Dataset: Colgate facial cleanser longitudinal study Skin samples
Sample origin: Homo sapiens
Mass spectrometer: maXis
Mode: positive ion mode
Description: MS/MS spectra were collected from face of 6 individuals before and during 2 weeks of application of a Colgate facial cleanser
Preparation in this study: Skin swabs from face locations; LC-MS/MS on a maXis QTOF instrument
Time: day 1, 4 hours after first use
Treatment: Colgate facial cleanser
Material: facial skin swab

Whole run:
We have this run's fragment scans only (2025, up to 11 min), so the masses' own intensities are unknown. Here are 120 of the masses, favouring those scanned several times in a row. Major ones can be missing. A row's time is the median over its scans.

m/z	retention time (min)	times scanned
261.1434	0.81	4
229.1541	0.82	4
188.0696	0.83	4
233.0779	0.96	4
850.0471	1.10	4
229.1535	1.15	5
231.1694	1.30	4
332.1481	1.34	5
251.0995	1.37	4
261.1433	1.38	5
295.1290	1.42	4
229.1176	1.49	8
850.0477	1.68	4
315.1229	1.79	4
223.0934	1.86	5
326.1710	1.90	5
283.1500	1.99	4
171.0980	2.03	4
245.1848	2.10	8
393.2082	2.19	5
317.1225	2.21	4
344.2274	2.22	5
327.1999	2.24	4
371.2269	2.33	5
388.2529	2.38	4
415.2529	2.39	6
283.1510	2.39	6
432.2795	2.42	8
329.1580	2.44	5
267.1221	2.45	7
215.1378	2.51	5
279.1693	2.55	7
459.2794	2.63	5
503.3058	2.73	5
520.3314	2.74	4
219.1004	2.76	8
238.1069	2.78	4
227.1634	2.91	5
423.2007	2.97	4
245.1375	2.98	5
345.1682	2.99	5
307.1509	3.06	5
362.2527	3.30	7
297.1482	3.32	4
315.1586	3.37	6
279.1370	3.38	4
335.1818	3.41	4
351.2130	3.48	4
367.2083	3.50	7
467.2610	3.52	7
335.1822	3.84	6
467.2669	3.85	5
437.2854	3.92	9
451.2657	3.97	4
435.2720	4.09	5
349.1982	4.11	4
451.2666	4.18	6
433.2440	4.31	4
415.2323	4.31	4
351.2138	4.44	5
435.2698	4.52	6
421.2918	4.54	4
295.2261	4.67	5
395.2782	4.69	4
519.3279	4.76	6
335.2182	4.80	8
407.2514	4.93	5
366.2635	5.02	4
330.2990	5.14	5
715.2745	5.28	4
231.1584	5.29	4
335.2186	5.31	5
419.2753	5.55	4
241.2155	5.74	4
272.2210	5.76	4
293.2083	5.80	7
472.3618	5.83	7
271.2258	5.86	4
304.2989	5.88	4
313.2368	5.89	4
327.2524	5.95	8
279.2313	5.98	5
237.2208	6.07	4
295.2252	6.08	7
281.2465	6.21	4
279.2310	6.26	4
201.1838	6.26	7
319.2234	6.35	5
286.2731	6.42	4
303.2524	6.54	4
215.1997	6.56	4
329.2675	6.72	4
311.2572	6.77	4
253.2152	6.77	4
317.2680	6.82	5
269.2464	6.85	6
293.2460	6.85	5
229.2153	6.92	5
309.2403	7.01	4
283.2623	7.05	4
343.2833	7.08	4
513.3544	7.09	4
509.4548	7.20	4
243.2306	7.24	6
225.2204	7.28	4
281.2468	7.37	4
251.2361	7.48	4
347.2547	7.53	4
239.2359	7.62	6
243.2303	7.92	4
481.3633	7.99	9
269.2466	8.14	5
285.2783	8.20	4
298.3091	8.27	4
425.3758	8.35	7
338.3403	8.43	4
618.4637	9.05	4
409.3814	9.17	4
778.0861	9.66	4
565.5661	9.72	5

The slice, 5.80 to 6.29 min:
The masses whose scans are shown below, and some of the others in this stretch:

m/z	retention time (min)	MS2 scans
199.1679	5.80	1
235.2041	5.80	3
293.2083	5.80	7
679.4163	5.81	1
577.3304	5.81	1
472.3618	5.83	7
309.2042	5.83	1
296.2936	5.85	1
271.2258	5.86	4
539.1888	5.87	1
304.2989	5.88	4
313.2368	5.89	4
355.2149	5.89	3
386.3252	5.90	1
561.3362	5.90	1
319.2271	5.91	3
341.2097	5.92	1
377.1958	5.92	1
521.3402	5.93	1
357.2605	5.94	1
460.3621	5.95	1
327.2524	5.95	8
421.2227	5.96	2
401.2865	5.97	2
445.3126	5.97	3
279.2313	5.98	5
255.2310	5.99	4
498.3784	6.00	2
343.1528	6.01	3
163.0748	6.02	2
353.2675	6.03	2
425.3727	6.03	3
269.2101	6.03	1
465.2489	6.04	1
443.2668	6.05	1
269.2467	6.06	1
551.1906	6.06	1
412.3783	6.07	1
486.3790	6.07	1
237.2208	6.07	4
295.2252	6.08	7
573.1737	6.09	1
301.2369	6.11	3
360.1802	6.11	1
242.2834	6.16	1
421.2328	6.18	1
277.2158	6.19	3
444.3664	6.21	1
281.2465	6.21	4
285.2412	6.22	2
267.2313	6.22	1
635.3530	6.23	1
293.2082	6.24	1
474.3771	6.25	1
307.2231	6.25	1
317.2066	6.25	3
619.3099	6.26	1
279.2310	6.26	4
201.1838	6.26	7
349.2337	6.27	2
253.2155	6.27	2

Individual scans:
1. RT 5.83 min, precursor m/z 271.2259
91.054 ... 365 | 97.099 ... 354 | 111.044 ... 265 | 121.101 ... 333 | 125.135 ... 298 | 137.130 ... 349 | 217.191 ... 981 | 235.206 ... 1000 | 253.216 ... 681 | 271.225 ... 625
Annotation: Likely formula C16H30O3 ([M+H]+, ion C16H31O3+).

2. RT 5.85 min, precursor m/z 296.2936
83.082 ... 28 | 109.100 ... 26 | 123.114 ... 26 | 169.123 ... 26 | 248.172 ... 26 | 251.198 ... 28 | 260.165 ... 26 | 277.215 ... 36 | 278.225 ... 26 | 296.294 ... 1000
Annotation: Tentative composition C19H38NO+. This scan alone may not settle the call.

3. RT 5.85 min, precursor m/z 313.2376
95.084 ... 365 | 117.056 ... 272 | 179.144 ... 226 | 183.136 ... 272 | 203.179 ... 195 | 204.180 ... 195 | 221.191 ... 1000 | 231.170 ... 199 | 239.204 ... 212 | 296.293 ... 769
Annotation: Tentative composition C18H33O4+. Some main peaks are unassigned, so the spectrum may be mixed.

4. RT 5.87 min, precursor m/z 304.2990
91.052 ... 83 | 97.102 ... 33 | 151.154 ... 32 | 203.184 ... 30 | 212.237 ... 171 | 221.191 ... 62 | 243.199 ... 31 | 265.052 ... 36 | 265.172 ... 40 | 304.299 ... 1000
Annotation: The ion is C21H38N+.

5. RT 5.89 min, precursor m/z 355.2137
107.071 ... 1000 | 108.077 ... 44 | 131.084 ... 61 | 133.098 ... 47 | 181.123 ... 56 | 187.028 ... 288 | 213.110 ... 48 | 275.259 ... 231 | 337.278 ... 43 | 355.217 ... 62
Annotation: [M+H]+ of C16H34O6S; probably 2-(2-dodecoxyethoxy)ethyl hydrogen sulfate, CCCCCCCCCCCCOCCOCCOS(=O)(=O)O or a near isomer. Estimated probability 0.71. Likely class: Organic sulfuric acids and derivatives.
Peak assignments: 107.071 C4H11O3+; 181.123 C11H17O2+; 187.028 C4H11O6S+; 275.259 C16H35O3+ loss of SO3; 355.217 C16H35O6S+ precursor

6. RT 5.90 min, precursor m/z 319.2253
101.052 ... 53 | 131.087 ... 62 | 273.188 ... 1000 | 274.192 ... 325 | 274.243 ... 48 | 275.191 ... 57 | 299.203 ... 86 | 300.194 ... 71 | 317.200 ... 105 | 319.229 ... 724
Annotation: The ion is C20H31O3+. This scan alone may not settle the call. Some main peaks are unassigned, so the spectrum may be mixed.

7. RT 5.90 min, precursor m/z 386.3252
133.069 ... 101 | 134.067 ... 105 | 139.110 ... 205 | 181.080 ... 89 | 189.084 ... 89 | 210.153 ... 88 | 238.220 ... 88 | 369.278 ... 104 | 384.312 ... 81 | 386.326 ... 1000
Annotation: Tentative composition C22H44NO4+.

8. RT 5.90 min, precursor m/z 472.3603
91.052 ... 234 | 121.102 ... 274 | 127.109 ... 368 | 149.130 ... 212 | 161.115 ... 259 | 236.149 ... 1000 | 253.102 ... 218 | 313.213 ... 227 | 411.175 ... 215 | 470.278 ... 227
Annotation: Tentative composition C26H50NO6+. This scan alone may not settle the call.

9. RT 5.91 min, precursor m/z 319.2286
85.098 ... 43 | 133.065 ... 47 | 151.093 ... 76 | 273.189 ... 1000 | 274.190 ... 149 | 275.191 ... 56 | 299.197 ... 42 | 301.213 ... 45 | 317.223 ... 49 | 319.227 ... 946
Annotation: The ion is C20H31O3+. This scan alone may not settle the call.

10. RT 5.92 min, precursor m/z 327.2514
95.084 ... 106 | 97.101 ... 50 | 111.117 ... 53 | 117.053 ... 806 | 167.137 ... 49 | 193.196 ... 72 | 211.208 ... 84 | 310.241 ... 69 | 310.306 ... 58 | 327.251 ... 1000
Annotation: Tentative composition C19H35O4+. Estimated probability 0.63.
Peak assignments: 97.101 C7H13+; 111.117 C8H15+; 117.053 C5H9O3+; 193.196 C14H25+; 327.251 C19H35O4+ precursor

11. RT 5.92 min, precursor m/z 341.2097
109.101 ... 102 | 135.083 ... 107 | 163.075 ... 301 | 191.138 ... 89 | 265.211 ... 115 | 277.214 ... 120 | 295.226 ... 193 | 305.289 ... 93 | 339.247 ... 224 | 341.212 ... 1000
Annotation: Tentative composition C22H29O3+.

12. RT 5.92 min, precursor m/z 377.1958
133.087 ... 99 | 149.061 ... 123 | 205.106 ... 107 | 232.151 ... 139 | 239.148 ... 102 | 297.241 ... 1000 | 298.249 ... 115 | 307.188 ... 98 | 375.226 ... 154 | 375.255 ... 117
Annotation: Comes out with scan 5, and together they fit one molecule, C16H34O6S, as [M+H]+ there and [M+Na]+ here. So this ion is probably C16H34NaO6S+.
Structure candidates for C16H34O6S [M+Na]+, most likely first: 2-(2-dodecoxyethoxy)ethyl hydrogen sulfate, CCCCCCCCCCCCOCCOCCOS(=O)(=O)O 0.42; none of these 0.58
Peak assignments: 239.148 C10H23O6+; 297.241 C16H34NaO3+ loss of SO3

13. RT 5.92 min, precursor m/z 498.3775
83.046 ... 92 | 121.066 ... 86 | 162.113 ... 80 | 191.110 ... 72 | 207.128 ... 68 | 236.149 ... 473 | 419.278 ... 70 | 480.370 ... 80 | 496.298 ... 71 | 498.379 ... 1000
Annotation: Tentative composition C28H52NO6+. Estimated probability 0.83.
Peak assignments: 162.113 C7H16NO3+; 236.149 C10H22NO5+; 480.370 C28H50NO5+ loss of H2O; 498.379 C28H52NO6+ precursor

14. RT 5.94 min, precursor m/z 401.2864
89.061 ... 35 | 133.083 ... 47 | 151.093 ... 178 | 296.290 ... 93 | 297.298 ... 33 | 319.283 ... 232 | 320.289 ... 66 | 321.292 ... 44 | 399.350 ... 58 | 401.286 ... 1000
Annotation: Tentative composition C20H42NaO6+. Another ion of the same compound would help confirm this.

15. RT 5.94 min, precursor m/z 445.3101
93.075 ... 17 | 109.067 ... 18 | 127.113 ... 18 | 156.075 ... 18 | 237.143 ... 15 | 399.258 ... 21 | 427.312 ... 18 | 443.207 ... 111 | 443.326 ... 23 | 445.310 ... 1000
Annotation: Tentative composition C22H46NaO7+. Another ion of the same compound would help confirm this.

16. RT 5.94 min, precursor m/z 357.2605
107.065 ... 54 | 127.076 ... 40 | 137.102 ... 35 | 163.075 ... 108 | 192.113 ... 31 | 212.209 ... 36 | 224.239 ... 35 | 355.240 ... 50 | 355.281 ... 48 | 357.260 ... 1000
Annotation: Tentative composition C18H38NaO5+. Another ion of the same compound would help confirm this.

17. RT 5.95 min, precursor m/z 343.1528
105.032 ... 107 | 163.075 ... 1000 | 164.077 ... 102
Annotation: Tentatively Di(propylene glycol) dibenzoate, CC(COCC(C)OC(=O)c1ccccc1)OC(=O)c1ccccc1 (C20H22O5, [M+H]+). Estimated probability 0.61. Likely class: Benzene and substituted derivatives.
Structure candidates for C20H22O5 [M+H]+, most likely first: Di(propylene glycol) dibenzoate, CC(COCC(C)OC(=O)c1ccccc1)OC(=O)c1ccccc1 0.61; 2-(2-benzoyloxypropoxy)propyl benzoate, CC(COC(=O)c1ccccc1)OCC(C)OC(=O)c1ccccc1 0.11; 3-(3-benzoyloxypropoxy)propyl benzoate, O=C(OCCCOCCCOC(=O)c1ccccc1)c1ccccc1 0.10; 2-(1-benzoyloxypropan-2-yloxy)propyl benzoate, CC(COC(=O)c1ccccc1)OC(C)COC(=O)c1ccccc1 0.09; none of these 0.09
Peak assignments: 163.075 C10H11O2+

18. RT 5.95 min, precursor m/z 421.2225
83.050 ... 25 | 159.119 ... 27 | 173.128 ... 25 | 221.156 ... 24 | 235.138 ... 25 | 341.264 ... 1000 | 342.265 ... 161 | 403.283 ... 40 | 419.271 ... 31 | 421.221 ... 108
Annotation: Tentatively 2-[2-(2-dodecoxyethoxy)ethoxy]ethyl hydrogen sulfate, CCCCCCCCCCCCOCCOCCOCCOS(=O)(=O)O or a related isomer (C18H38O7S, [M+Na]+). Estimated probability 0.52. Likely class: Organic sulfuric acids and derivatives.
Peak assignments: 341.264 C18H38NaO4+ loss of SO3; 421.221 C18H38NaO7S+ precursor

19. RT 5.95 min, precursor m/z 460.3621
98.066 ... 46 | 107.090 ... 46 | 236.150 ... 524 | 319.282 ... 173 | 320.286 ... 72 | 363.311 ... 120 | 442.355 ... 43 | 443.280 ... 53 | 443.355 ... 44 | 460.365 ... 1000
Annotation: Tentative composition C25H50NO6+. Estimated probability 0.63.
Peak assignments: 236.150 C10H22NO5+; 319.282 C18H39O4+; 363.311 C20H43O5+ loss of C5H7NO; 442.355 C25H48NO5+ loss of H2O; 460.365 C25H50NO6+ precursor

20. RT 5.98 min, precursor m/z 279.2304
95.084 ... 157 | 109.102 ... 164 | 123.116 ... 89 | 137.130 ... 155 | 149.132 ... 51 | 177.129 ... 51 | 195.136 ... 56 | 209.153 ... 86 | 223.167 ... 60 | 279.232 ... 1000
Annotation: A weak lead: FA 18:3, C18H30O2, [M+H]+. Estimated probability 0.50.
Peak assignments: 95.084 C7H11+; 109.102 C8H13+; 123.116 C9H15+; 149.132 C11H17+; 195.136 C12H19O2+ loss of C6H12; 209.153 C13H21O2+ loss of C5H10; 223.167 C14H23O2+ loss of C4H8; 279.232 C18H31O2+ precursor

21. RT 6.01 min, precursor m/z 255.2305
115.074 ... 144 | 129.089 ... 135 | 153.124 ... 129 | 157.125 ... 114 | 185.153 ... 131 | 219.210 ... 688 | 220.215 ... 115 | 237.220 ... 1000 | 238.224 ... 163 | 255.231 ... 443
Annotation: Likely formula C16H30O2 ([M+H]+, ion C16H31O2+). Estimated probability 0.77.
Structure candidates for C16H30O2 [M+H]+, most likely first: 5-hexadecanolide, CCCCCCCCCCCC1CCCC(=O)O1 0.15; 5-Dodecyldihydro-2(3H)-furanone, CCCCCCCCCCCCC1CCC(=O)O1 0.06; none of these 0.79
Peak assignments: 185.153 C11H21O2+ loss of C5H10; 219.210 C16H27+ loss of 2 H2O; 237.220 C16H29O+ loss of H2O; 255.231 C16H31O2+ precursor

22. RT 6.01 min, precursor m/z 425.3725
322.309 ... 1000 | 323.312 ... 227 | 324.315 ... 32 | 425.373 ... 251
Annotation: Tentatively CCCCCCCCC=CCCCCCCCC(=O)NCCC[N+](C)(C)CC(=O)[O-] or a related isomer (C25H48N2O3, [M+H]+). Estimated probability 0.69.
Peak assignments: 322.309 C21H40NO+; 425.373 C25H49N2O3+ precursor

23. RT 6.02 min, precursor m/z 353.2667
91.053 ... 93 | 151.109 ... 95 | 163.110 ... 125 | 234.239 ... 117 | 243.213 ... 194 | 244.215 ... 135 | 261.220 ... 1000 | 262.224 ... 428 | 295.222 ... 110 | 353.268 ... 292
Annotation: Tentative composition C21H37O4+. Estimated probability 0.69.
Peak assignments: 91.053 C7H7+; 163.110 C11H15O+; 261.220 C18H29O+ loss of C3H8O3; 353.268 C21H37O4+ precursor

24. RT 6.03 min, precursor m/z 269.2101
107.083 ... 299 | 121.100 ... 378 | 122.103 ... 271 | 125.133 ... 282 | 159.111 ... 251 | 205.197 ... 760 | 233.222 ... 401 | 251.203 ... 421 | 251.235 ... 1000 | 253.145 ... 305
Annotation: Tentative composition C16H29O3+. Some main peaks are unassigned, so the spectrum may be mixed.

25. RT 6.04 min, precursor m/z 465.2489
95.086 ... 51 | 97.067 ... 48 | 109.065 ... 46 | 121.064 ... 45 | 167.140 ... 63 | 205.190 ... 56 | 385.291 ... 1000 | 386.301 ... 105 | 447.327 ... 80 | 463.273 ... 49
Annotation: Tentatively CCCCCCCCCCCCOCCOCCOCCOCCOS(=O)(=O)O or a related isomer (C20H42O8S, [M+Na]+). This scan alone may not settle the call. Estimated probability 0.60.
Peak assignments: 95.086 C7H11+; 109.065 C7H9O+; 121.064 C8H9O+; 167.140 C9H20NaO+; 385.291 C20H42NaO5+ loss of SO3

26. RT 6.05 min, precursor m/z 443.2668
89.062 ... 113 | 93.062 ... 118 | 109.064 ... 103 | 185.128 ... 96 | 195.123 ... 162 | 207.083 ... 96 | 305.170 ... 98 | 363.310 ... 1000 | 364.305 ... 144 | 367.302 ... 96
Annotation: Comes out with scan 25, and together they fit one molecule, C20H42O8S, as [M+Na]+ there and [M+H]+ here. Tentatively CCCCCCCCCCCCOCCOCCOCCOCCOS(=O)(=O)O or a related isomer (C20H42O8S, [M+H]+). This scan alone may not settle the call. Estimated probability 0.64.
Peak assignments: 109.064 C7H9O+; 195.123 C8H19O5+; 207.083 C12H15OS+; 363.310 C20H43O5+ loss of SO3

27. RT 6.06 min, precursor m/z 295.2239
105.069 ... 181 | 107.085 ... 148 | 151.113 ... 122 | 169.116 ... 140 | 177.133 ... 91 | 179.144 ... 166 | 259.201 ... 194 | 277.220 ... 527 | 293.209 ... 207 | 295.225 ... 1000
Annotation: Tentative composition C18H31O3+. This scan alone may not settle the call.

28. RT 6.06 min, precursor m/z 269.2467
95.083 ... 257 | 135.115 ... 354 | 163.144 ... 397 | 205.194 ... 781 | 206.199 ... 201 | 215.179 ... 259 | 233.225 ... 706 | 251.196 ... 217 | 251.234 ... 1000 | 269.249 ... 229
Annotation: The ion is C17H33O2+.

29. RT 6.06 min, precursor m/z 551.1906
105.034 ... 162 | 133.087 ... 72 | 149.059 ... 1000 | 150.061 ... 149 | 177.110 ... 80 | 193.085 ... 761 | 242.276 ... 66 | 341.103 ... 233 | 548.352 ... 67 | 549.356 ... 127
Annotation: Likely formula C30H30O10 ([M+H]+, ion C30H31O10+). Estimated probability 0.92. Likely class: Benzene and substituted derivatives. This scan alone may not settle the call.
Structure candidates for C30H30O10 [M+H]+, most likely first: O=C(OCCOCCOC(=O)c1ccccc1C(=O)OCCOCCOC(=O)c1ccccc1)c1ccccc1 (in silico) 0.19; none of these 0.81
Peak assignments: 105.034 C7H5O+; 149.059 C9H9O2+; 177.110 C8H17O4+; 193.085 C11H13O3+; 341.103 C19H17O6+

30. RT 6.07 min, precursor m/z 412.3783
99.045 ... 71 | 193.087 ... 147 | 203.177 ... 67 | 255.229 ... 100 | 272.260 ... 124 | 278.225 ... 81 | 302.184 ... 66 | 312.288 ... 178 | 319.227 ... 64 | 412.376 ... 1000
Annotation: Tentative composition C25H50NO3+.

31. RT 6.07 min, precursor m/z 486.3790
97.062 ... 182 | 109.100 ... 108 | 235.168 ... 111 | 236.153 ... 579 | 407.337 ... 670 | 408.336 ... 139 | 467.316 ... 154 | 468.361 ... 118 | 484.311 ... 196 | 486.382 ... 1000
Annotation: Tentative composition C27H52NO6+. This scan alone may not settle the call.

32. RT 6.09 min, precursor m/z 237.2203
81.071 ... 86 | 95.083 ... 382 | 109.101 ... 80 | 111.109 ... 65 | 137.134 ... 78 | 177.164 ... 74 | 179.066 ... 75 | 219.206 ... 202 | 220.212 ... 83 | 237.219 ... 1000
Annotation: Likely formula C16H28O ([M+H]+, ion C16H29O+).

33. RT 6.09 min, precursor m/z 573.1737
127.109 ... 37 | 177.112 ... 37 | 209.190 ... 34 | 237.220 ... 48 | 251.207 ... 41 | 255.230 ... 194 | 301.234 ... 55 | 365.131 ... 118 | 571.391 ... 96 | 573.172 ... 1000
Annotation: Elutes with scan 29, and together they fit one molecule, C30H30O10, as [M+H]+ there and [M+Na]+ here. That would make the ion C30H30NaO10+.

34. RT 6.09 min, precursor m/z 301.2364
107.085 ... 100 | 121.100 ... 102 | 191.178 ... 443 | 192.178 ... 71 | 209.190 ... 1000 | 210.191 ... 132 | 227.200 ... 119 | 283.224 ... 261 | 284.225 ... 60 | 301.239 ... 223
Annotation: Likely formula C17H32O4 ([M+H]+, ion C17H33O4+). Estimated probability 0.83. Likely class: Glycerolipids.
Peak assignments: 107.085 C8H11+; 121.100 C9H13+; 191.178 C14H23+; 209.190 C14H25O+ loss of C3H8O3; 227.200 C14H27O2+ loss of C3H6O2; 301.239 C17H33O4+ precursor

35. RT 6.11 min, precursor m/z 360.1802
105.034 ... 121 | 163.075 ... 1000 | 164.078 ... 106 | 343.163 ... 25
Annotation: Tentatively Di(propylene glycol) dibenzoate, CC(COCC(C)OC(=O)c1ccccc1)OC(=O)c1ccccc1 (C20H22O5, [M+NH4]+). Estimated probability 0.63. Likely class: Benzene and substituted derivatives.
Structure candidates for C20H22O5 [M+NH4]+, most likely first: Di(propylene glycol) dibenzoate, CC(COCC(C)OC(=O)c1ccccc1)OC(=O)c1ccccc1 0.63; 2-(2-benzoyloxypropoxy)propyl benzoate, CC(COC(=O)c1ccccc1)OCC(C)OC(=O)c1ccccc1 0.14; 2-(1-benzoyloxypropan-2-yloxy)propyl benzoate, CC(COC(=O)c1ccccc1)OC(C)COC(=O)c1ccccc1 0.06; 3-(3-benzoyloxypropoxy)propyl benzoate, O=C(OCCCOCCCOC(=O)c1ccccc1)c1ccccc1 0.04; none of these 0.13
Peak assignments: 105.034 C7H5O+; 163.075 C10H11O2+

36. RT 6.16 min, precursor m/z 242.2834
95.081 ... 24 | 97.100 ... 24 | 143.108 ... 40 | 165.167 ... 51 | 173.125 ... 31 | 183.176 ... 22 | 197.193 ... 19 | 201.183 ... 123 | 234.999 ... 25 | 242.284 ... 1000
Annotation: Tentative composition C16H36N+.

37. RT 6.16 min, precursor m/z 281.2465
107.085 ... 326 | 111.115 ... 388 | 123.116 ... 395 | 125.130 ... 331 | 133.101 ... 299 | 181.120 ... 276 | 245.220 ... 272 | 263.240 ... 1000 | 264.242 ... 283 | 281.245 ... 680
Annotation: The ion is C18H33O2+. This scan alone may not settle the call. Some main peaks are unassigned, so the spectrum may be mixed.

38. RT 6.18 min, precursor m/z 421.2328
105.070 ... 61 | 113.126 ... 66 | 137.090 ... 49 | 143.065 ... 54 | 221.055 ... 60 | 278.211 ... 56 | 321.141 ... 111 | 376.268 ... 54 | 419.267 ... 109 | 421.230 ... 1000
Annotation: Tentatively Tri(butoxyethyl)phosphate, CCCCOCCOP(=O)(OCCOCCCC)OCCOCCCC (C18H39O7P, [M+Na]+).

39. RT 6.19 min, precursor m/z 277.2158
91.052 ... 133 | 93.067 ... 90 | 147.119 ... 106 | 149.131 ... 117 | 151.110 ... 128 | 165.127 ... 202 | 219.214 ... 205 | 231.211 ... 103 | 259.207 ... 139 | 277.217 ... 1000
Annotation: The ion is C18H29O2+.

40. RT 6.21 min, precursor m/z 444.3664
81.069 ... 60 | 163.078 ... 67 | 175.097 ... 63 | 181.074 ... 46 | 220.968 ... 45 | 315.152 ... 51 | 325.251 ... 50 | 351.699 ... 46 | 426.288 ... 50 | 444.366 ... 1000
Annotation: Tentative composition C25H50NO5+. This scan alone may not settle the call.

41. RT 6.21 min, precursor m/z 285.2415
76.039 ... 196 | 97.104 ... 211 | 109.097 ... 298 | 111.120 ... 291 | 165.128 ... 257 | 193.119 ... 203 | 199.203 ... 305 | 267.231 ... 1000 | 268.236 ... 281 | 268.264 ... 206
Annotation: The ion is C17H33O3+. Some main peaks are unassigned, so the spectrum may be mixed.

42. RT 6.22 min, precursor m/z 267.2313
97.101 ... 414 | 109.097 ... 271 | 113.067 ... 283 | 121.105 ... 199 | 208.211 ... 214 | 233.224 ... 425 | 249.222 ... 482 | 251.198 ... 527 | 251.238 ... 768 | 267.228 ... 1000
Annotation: Neutral losses: H2O to 249.222. Small ions: 97.101 C7H13+.

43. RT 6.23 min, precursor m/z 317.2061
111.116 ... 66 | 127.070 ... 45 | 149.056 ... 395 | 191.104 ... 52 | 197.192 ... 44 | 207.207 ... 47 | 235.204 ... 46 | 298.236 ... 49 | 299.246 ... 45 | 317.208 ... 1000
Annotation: Tentative composition C18H30NaO3+. This scan alone may not settle the call. Estimated probability 0.74.
Peak assignments: 111.116 C8H15+; 149.056 C7H10NaO2+; 191.104 C10H16NaO2+; 317.208 C18H30NaO3+ precursor

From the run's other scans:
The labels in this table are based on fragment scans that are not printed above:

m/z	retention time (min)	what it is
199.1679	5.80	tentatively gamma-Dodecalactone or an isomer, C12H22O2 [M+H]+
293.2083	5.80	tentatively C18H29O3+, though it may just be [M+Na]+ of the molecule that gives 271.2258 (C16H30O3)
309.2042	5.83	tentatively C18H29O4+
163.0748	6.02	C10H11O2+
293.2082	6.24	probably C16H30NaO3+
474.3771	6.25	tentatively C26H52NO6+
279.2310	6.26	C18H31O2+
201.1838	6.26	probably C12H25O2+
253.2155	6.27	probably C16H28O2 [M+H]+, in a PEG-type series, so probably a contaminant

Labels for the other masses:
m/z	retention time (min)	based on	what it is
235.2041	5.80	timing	probably [M+H-2H2O]+ of the molecule that gives 271.2258 (C16H30O3)
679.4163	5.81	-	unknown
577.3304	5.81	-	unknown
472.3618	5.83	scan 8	tentatively C26H50NO6+
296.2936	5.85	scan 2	tentatively C19H38NO+
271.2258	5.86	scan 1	probably C16H30O3 [M+H]+
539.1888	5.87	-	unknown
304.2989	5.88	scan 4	probably C21H38N+
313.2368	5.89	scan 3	tentatively C18H33O4+ (the spectrum may be mixed), in a PEG-type series, so probably a contaminant
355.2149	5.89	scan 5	likely 2-(2-dodecoxyethoxy)ethyl hydrogen sulfate or an isomer, C16H34O6S [M+H]+, usually a lab contaminant
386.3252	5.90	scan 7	tentatively C22H44NO4+
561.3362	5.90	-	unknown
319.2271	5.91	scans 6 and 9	probably C20H31O3+ (the spectrum may be mixed)
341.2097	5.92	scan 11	tentatively C22H29O3+
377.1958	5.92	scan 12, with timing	probably [M+Na]+ of the molecule that gives 355.2149 (likely 2-(2-dodecoxyethoxy)ethyl hydrogen sulfate or an isomer), usually a lab contaminant
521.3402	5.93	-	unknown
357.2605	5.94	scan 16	tentatively C18H38NaO5+, in a PEG-type series, so probably a contaminant
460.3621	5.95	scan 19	tentatively C25H50NO6+
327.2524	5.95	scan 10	tentatively C19H35O4+
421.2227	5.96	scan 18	tentatively 2-[2-(2-dodecoxyethoxy)ethoxy]ethyl hydrogen sulfate or an isomer, C18H38O7S [M+Na]+, usually a lab contaminant
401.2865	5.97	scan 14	tentatively C20H42NaO6+, in a PEG-type series, so probably a contaminant
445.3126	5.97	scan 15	tentatively C22H46NaO7+, in a PEG-type series, so probably a contaminant
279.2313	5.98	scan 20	tentatively FA 18:3, C18H30O2 [M+H]+
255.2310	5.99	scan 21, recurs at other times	probably C16H30O2 [M+H]+ (perhaps background, or a peak's tail)
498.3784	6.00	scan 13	tentatively C28H52NO6+
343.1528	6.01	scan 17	tentatively Di(propylene glycol) dibenzoate, C20H22O5 [M+H]+, usually a lab contaminant
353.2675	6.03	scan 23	tentatively C21H37O4+
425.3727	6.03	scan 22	tentatively CCCCCCCCC=CCCCCCCCC(=O)NCCC[N+](C)(C)CC(=O)[O-] or an isomer, C25H48N2O3 [M+H]+, usually a lab contaminant
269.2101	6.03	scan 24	tentatively C16H29O3+ (the spectrum may be mixed), in a PEG-type series, so probably a contaminant
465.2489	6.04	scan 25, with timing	probably [M+Na]+ of the molecule that gives 443.2668 (tentatively CCCCCCCCCCCCOCCOCCOCCOCCOS(=O)(=O)O or an isomer), usually a lab contaminant
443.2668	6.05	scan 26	tentatively CCCCCCCCCCCCOCCOCCOCCOCCOS(=O)(=O)O or an isomer, C20H42O8S [M+H]+, usually a lab contaminant
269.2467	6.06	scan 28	probably C17H33O2+
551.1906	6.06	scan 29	probably C30H30O10 [M+H]+
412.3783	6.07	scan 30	tentatively C25H50NO3+
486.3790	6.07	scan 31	tentatively C27H52NO6+
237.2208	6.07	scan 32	probably C16H28O [M+H]+
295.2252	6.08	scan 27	tentatively C18H31O3+
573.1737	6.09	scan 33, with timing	probably [M+Na]+ of the molecule that gives 551.1906 (C30H30O10)
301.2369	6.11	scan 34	probably C17H32O4 [M+H]+
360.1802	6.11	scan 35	tentatively Di(propylene glycol) dibenzoate, C20H22O5 [M+NH4]+, usually a lab contaminant
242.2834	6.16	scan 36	tentatively C16H36N+
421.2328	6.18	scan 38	tentatively Tri(butoxyethyl)phosphate, C18H39O7P [M+Na]+, usually a lab contaminant
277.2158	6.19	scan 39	probably C18H29O2+
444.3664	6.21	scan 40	tentatively C25H50NO5+
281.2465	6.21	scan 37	probably C18H33O2+ (the spectrum may be mixed)
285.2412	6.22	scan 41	probably C17H33O3+ (the spectrum may be mixed)
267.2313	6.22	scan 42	unknown
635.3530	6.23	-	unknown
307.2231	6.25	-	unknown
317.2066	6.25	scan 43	tentatively C18H30NaO3+
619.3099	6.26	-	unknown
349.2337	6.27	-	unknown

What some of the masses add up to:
- At 5.86 min, 2 masses probably come from one molecule, C16H30O3: 271.2258 [M+H]+ and 235.2041 [M+H-2H2O]+.
- At 5.89 min, 2 masses probably come from one molecule, likely 2-(2-dodecoxyethoxy)ethyl hydrogen sulfate or an isomer (C16H34O6S), usually a lab contaminant: 355.2149 [M+H]+ and 377.1958 [M+Na]+.
- At 6.05 min, 2 masses probably come from one molecule, tentatively CCCCCCCCCCCCOCCOCCOCCOCCOS(=O)(=O)O or an isomer (C20H42O8S), usually a lab contaminant: 443.2668 [M+H]+ and 465.2489 [M+Na]+.
- At 6.06 min, 2 masses probably come from one molecule, C30H30O10: 551.1906 [M+H]+ and 573.1737 [M+Na]+.